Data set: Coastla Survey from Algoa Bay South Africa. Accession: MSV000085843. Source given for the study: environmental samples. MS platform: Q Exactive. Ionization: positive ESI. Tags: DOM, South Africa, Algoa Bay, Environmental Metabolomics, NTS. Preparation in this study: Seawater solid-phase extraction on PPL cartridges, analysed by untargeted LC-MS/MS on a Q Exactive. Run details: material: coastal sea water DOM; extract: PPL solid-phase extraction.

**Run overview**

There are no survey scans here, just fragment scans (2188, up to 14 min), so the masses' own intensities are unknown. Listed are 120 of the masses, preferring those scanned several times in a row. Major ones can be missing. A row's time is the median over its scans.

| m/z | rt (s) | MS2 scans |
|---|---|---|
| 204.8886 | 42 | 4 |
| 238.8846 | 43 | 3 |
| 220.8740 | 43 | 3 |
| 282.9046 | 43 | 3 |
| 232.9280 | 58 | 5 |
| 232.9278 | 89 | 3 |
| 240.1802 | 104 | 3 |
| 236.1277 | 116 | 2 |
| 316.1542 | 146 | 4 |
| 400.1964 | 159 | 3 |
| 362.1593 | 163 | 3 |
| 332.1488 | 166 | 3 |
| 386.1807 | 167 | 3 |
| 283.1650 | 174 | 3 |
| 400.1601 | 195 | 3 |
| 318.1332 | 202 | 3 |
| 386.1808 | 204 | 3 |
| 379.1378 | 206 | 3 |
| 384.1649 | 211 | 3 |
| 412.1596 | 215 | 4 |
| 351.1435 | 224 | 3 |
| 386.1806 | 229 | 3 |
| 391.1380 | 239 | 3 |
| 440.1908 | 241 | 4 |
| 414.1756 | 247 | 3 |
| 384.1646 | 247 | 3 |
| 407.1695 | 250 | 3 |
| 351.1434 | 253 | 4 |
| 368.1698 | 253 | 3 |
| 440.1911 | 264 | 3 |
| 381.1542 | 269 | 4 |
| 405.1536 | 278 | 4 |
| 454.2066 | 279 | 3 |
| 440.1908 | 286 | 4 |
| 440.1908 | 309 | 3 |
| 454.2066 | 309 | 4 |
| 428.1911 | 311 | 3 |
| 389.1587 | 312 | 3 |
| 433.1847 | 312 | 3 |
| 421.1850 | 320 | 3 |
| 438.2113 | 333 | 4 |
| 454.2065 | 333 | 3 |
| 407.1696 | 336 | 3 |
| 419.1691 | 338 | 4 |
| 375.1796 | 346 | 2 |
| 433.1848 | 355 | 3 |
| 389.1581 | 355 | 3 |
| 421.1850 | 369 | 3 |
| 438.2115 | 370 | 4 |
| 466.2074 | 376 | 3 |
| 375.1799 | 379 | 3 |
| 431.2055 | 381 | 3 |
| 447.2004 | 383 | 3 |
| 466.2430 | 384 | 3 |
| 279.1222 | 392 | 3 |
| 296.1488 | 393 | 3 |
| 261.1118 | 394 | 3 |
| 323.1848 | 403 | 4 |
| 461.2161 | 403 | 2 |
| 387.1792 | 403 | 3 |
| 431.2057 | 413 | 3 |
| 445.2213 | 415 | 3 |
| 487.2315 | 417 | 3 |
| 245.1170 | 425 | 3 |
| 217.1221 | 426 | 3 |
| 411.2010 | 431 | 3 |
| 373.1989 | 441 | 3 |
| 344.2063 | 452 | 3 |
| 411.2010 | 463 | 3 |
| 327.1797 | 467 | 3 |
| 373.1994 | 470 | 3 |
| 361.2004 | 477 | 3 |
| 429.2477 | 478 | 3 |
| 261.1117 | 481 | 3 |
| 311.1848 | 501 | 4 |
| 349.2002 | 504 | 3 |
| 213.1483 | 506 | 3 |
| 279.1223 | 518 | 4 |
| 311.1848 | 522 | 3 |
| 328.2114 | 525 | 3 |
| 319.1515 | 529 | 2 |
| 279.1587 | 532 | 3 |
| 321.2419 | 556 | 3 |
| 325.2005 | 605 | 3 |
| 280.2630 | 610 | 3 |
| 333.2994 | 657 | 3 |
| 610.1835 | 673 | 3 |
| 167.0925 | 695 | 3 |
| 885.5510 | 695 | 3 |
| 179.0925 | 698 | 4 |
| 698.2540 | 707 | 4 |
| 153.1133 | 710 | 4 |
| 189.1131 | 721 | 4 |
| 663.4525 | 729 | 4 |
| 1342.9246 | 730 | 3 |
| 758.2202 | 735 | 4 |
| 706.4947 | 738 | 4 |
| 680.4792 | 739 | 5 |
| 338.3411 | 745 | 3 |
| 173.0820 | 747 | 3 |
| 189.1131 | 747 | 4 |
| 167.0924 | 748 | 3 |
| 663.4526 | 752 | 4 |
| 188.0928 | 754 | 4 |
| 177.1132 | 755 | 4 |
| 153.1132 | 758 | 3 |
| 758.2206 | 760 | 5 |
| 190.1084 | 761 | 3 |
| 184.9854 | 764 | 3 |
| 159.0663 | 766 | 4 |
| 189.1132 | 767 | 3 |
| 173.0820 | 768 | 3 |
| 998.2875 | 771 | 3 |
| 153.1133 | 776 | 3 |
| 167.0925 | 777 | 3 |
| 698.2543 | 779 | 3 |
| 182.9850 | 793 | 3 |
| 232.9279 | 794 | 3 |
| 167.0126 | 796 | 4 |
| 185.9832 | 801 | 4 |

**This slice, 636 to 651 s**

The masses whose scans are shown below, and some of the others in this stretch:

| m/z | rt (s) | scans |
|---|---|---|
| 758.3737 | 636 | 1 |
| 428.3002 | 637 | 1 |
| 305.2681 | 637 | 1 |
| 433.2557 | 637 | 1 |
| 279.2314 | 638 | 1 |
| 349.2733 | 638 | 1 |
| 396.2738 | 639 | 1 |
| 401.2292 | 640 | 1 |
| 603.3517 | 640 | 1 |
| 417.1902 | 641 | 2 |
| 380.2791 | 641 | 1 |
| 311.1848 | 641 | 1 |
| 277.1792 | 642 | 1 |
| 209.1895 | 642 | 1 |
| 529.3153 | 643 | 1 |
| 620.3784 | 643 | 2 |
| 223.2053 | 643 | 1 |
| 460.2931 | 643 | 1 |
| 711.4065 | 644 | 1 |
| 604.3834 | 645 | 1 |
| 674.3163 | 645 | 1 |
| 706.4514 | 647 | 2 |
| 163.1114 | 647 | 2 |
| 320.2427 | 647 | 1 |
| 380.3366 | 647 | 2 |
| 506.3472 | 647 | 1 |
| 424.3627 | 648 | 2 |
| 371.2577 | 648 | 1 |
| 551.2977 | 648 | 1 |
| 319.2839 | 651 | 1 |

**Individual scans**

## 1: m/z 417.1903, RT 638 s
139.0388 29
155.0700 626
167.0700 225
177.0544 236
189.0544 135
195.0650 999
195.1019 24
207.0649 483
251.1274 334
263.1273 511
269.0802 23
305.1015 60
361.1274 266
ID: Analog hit: Arzanol | CCc1oc(=O)c(Cc2c(O)c(CC=C(C)C)c(O)c(C(C)=O)c2O)c(O)c1C | [M+H]+ | delta +14.0157 | +CH2. That gives C23H28O7 ([M+H]+). Treat the relationship as a lead only.
Peak assignments:
155.0700: C8H11O3+
167.0700: C9H11O3+
195.0650: C10H11O4+
207.0649: C11H11O4+
251.1274: C14H19O4+
263.1273: C15H19O4+
305.1015: C16H17O6+

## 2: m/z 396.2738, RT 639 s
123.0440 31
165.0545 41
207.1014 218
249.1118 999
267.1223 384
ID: Best ion formula, uncertain: C22H38NO5+. Some main peaks are unassigned, so the spectrum may be mixed.

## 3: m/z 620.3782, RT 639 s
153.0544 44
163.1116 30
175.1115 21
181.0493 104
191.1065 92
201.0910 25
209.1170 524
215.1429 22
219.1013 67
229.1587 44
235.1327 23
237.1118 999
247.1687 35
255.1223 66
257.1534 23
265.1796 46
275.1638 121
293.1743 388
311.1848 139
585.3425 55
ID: Best ion formula, uncertain: C34H54NO9+. Confidence 0.55.
Peak assignments:
153.0544: C8H9O3+
181.0493: C9H9O4+
191.1065: C12H15O2+
209.1170: C12H17O3+
219.1013: C13H15O3+
229.1587: C16H21O+
237.1118: C13H17O4+
255.1223: C13H19O5+
265.1796: C16H25O3+
275.1638: C17H23O3+
293.1743: C17H25O4+
311.1848: C17H27O5+
585.3425: C34H49O8+

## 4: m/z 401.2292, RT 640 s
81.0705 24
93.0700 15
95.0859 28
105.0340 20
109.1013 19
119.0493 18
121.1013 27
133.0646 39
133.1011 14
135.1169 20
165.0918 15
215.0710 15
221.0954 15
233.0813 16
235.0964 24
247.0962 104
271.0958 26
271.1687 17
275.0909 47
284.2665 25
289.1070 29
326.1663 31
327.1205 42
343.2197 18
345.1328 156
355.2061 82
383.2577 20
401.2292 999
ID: Best ion formula, uncertain: C22H34NaO5+.

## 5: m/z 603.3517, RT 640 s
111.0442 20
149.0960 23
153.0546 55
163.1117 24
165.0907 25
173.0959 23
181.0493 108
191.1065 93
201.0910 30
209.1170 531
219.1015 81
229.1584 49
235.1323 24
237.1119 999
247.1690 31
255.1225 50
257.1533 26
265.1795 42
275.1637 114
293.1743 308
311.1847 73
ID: Best ion formula, uncertain: C34H51O9+. Confidence 0.64.
Peak assignments:
153.0546: C8H9O3+
181.0493: C9H9O4+
191.1065: C12H15O2+
209.1170: C12H17O3+
219.1015: C13H15O3+
229.1584: C16H21O+
237.1119: C13H17O4+
255.1225: C13H19O5+
265.1795: C16H25O3+
275.1637: C17H23O3+
293.1743: C17H25O4+

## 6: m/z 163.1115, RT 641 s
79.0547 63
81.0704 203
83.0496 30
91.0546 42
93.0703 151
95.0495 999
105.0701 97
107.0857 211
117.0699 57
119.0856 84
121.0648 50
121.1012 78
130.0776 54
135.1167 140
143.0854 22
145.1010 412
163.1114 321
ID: Ion formula C11H15O+; adduct and structure open. Confidence 1.00.
Peak assignments:
79.0547: C6H7+
81.0704: C6H9+
91.0546: C7H7+
93.0703: C7H9+
95.0495: C6H7O+
105.0701: C8H9+
107.0857: C8H11+
117.0699: C9H9+
119.0856: C9H11+
121.0648: C8H9O+
121.1012: C9H13+
135.1167: C10H15+
163.1114: C11H15O+ precursor

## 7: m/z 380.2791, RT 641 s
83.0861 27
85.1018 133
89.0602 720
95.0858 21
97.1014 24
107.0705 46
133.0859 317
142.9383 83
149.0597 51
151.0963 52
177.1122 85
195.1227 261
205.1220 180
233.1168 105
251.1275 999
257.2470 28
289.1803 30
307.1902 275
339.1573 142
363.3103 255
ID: C22H38NO4+; most likely C22H34O4 as [M+NH4]+. No structure assigned. Confidence 0.90.
Peak assignments:
85.1018: C6H13+
107.0705: C4H11O3+
149.0597: C9H9O2+
151.0963: C6H15O4+
205.1220: C13H17O2+
251.1275: C14H19O4+
307.1902: C18H27O4+

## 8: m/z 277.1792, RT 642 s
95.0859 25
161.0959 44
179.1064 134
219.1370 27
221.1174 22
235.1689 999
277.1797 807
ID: Ion formula C17H25O3+; adduct and structure open. Confidence 1.00.
Possible structures for C17H24O3 [M+H]+ (probability):
CC(=O)OC=C1C=C(C(C)(C)C)C(=O)C(C(C)(C)C)=C1, p=0.26
(3,6-ditert-butyl-2-formylphenyl) acetate, CC(=O)Oc1c(C(C)(C)C)ccc(C(C)(C)C)c1C=O, p=0.03
other, p=0.71
Peak assignments:
161.0959: C11H13O+
179.1064: C11H15O2+
235.1689: C15H23O2+
277.1797: C17H25O3+ precursor

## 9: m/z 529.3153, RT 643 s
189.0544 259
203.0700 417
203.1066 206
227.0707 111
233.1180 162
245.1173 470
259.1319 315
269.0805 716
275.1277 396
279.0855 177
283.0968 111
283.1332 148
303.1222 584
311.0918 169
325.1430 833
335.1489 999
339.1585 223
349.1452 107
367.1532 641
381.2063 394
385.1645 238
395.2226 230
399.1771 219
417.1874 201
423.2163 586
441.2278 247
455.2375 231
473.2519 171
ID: Best ion formula, uncertain: C31H45O7+. Confidence 0.83.
Peak assignments:
189.0544: C11H9O3+
203.0700: C12H11O3+
203.1066: C13H15O2+
227.0707: C14H11O3+
233.1180: C14H17O3+
245.1173: C15H17O3+
269.0805: C16H13O4+
275.1277: C16H19O4+
283.0968: C17H15O4+
283.1332: C18H19O3+
303.1222: C17H19O5+
325.1430: C20H21O4+
335.1489: C18H23O6+
381.2063: C24H29O4+
385.1645: C22H25O6+
395.2226: C25H31O4+
441.2278: C26H33O6+

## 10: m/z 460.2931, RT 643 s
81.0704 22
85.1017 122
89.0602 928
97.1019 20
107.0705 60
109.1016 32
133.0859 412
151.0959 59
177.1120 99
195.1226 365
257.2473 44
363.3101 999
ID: [M+NH4]+ of C20H42O8S; probably CCCCCCCCCCCCOCCOCCOCCOCCOS(=O)(=O)O or a near isomer. Confidence 0.75.
Peak assignments:
85.1017: C6H13+
89.0602: C4H9O2+
107.0705: C4H11O3+
151.0959: C6H15O4+
177.1120: C8H17O4+
195.1226: C8H19O5+
257.2473: C16H33O2+
363.3101: C20H43O5+

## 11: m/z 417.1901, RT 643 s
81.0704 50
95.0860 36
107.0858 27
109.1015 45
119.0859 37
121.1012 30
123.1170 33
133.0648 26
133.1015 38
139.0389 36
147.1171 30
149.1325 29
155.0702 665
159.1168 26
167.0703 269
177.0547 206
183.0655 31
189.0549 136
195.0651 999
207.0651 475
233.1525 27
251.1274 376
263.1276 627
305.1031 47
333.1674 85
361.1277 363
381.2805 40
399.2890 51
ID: Ion formula C23H29O7+; adduct and structure open. Confidence 1.00. Class: Organooxygen compounds.
Peak assignments:
81.0704: C6H9+
109.1015: C8H13+
155.0702: C8H11O3+
167.0703: C9H11O3+
177.0547: C10H9O3+
189.0549: C11H9O3+
195.0651: C10H11O4+
207.0651: C11H11O4+
251.1274: C14H19O4+
263.1276: C15H19O4+
305.1031: C16H17O6+
361.1277: C19H21O7+

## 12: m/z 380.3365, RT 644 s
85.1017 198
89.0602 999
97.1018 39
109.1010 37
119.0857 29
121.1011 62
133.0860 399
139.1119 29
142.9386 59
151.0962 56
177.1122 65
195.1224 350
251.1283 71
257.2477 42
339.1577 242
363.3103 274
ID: [M+NH4]+ of C20H42O5; probably 3,6,9,12-Tetraoxatetracosan-1-ol, CCCCCCCCCCCCOCCOCCOCCOCCO or a near isomer. Confidence 0.81. Class: Organooxygen compounds.
Peak assignments:
85.1017: C6H13+
121.1011: C9H13+
151.0962: C6H15O4+
195.1224: C8H19O5+
363.3103: C20H43O5+

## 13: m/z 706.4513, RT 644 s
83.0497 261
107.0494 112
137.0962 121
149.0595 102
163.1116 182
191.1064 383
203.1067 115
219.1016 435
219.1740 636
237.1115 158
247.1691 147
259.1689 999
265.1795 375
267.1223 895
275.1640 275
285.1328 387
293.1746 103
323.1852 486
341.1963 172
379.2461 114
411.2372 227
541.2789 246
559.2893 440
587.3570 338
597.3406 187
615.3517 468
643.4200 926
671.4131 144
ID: Best ion formula, uncertain: C39H64NO10+. Confidence 0.53.
Peak assignments:
83.0497: C5H7O+
107.0494: C7H7O+
137.0962: C9H13O+
149.0595: C9H9O2+
163.1116: C11H15O+
191.1064: C12H15O2+
203.1067: C13H15O2+
219.1016: C13H15O3+
219.1740: C15H23O+
237.1115: C13H17O4+
247.1691: C16H23O2+
259.1689: C17H23O2+
265.1795: C16H25O3+
267.1223: C14H19O5+
275.1640: C17H23O3+
285.1328: C14H21O6+
293.1746: C17H25O4+
323.1852: C18H27O5+
341.1963: C18H29O6+
411.2372: C22H35O7+
587.3570: C34H51O8+
643.4200: C38H59O8+

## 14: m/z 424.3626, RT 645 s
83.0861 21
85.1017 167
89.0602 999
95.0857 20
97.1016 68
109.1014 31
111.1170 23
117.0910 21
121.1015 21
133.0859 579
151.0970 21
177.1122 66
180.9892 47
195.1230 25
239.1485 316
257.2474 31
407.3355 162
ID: [M+NH4]+ of C22H46O6; probably Laureth-5, CCCCCCCCCCCCOCCOCCOCCOCCOCCO or a near isomer. Confidence 0.81. Class: Organooxygen compounds.
Peak assignments:
85.1017: C6H13+
97.1016: C7H13+
239.1485: C10H23O6+

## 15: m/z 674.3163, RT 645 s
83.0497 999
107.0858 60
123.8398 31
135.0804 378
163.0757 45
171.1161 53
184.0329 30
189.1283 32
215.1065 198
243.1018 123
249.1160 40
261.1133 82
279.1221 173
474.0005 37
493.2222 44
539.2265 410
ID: C35H48NO12+; most likely C35H44O12 as [M+NH4]+. No structure assigned. Confidence 0.94. Class: Prenol lipids.
Peak assignments:
83.0497: C5H7O+
107.0858: C8H11+
163.0757: C10H11O2+
215.1065: C14H15O2+
243.1018: C15H15O3+
261.1133: C15H17O4+
493.2222: C29H33O7+

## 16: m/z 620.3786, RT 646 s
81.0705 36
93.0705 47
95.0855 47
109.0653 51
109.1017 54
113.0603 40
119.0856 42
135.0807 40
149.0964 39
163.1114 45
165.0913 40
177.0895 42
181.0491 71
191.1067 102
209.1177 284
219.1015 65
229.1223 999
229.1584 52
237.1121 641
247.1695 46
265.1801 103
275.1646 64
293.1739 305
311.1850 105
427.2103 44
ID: Best ion formula, uncertain: C34H54NO9+. Confidence 0.62.
Peak assignments:
93.0705: C7H9+
95.0855: C7H11+
109.0653: C7H9O+
109.1017: C8H13+
113.0603: C6H9O2+
119.0856: C9H11+
163.1114: C11H15O+
181.0491: C9H9O4+
191.1067: C12H15O2+
209.1177: C12H17O3+
219.1015: C13H15O3+
229.1223: C15H17O2+
229.1584: C16H21O+
237.1121: C13H17O4+
247.1695: C16H23O2+
265.1801: C16H25O3+
275.1646: C17H23O3+
311.1850: C17H27O5+

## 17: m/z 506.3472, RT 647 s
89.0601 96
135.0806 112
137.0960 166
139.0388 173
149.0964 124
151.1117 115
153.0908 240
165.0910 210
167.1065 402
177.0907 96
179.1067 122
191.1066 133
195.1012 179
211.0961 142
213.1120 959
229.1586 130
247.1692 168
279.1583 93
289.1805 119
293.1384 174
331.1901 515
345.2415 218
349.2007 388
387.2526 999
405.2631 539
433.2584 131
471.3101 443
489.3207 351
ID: Ion formula C29H48NO6+; adduct and structure open. Confidence 1.00.
Peak assignments:
137.0960: C9H13O+
139.0388: C7H7O3+
149.0964: C10H13O+
151.1117: C10H15O+
153.0908: C9H13O2+
165.0910: C10H13O2+
167.1065: C10H15O2+
177.0907: C11H13O2+
179.1067: C11H15O2+
191.1066: C12H15O2+
195.1012: C11H15O3+
211.0961: C11H15O4+
213.1120: C11H17O4+
229.1586: C16H21O+
247.1692: C16H23O2+
289.1805: C18H25O3+
293.1384: C16H21O5+
331.1901: C20H27O4+
349.2007: C20H29O5+
387.2526: C24H35O4+
405.2631: C24H37O5+
433.2584: C25H37O6+
471.3101: C29H43O5+
489.3207: C29H45O6+

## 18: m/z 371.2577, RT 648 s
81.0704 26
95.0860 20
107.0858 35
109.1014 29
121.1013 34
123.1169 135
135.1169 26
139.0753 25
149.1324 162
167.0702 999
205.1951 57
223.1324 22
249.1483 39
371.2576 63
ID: Ion formula C24H35O3+; adduct and structure open. Confidence 1.00. Class: Prenol lipids.
Peak assignments:
123.1169: C9H15+
149.1324: C11H17+
167.0702: C9H11O3+
205.1951: C15H25+
371.2576: C24H35O3+ precursor

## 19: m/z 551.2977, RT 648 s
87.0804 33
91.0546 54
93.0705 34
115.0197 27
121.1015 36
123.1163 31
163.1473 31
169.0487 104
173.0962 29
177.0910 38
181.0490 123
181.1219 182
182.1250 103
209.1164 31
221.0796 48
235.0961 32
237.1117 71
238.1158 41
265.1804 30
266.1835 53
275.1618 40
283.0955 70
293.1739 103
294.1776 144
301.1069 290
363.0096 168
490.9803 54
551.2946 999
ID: Fragments with one fitting formula: 121.1015 C9H13+, 93.0705 C7H9+, 91.0546 C7H7+, 87.0804 C5H11O+. No formula scored well. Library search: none.

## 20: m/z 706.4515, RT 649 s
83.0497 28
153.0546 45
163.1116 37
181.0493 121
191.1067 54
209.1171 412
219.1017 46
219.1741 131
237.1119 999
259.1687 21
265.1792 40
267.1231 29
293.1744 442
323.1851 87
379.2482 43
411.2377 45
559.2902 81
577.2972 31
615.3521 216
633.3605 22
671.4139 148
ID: Best ion formula, uncertain: C39H64NO10+. Confidence 0.61.
Peak assignments:
153.0546: C8H9O3+
181.0493: C9H9O4+
191.1067: C12H15O2+
209.1171: C12H17O3+
219.1017: C13H15O3+
219.1741: C15H23O+
237.1119: C13H17O4+
293.1744: C17H25O4+
323.1851: C18H27O5+
379.2482: C22H35O5+
411.2377: C22H35O7+

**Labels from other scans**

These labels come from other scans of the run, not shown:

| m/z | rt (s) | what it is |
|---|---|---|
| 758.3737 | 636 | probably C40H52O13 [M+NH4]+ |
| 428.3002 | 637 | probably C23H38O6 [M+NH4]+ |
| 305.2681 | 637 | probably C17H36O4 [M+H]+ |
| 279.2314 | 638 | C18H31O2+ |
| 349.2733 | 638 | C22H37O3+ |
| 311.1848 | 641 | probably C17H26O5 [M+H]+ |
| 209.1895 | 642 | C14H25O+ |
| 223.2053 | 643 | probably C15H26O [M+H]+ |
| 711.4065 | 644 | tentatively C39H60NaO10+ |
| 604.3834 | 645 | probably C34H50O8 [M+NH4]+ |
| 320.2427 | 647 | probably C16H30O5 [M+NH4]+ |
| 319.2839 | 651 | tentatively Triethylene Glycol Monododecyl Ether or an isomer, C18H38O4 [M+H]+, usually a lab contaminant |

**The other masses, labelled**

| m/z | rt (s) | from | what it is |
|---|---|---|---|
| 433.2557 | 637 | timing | probably [M+Na]+ of the molecule that gives 428.3002 (C23H38O6) |
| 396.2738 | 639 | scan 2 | tentatively C22H38NO5+ (the spectrum may be mixed) |
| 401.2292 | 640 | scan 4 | tentatively C22H34NaO5+ |
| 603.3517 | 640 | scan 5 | tentatively C34H51O9+ |
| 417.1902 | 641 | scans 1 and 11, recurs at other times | probably C23H28O7 [M+H]+ (perhaps background, or a peak's tail) |
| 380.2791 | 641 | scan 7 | probably C22H34O4 [M+NH4]+ |
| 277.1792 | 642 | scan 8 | C17H25O3+ |
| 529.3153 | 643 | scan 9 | tentatively C31H45O7+ |
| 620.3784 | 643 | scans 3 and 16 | tentatively C34H54NO9+ |
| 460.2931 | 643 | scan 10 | likely CCCCCCCCCCCCOCCOCCOCCOCCOS(=O)(=O)O or an isomer, C20H42O8S [M+NH4]+, usually a lab contaminant |
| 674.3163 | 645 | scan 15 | probably C35H44O12 [M+NH4]+ |
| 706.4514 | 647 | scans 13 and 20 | tentatively C39H64NO10+ |
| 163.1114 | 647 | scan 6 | C11H15O+ |
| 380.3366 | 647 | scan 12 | likely 3,6,9,12-Tetraoxatetracosan-1-ol or an isomer, C20H42O5 [M+NH4]+, usually a lab contaminant |
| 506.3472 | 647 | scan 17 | C29H48NO6+ |
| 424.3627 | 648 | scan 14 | likely Laureth-5 or an isomer, C22H46O6 [M+NH4]+, usually a lab contaminant |
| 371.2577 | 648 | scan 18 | C24H35O3+ |
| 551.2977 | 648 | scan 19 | not assigned |

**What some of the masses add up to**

- At 637 s, 2 masses probably come from one molecule, C23H38O6: 428.3002 [M+NH4]+ and 433.2557 [M+Na]+.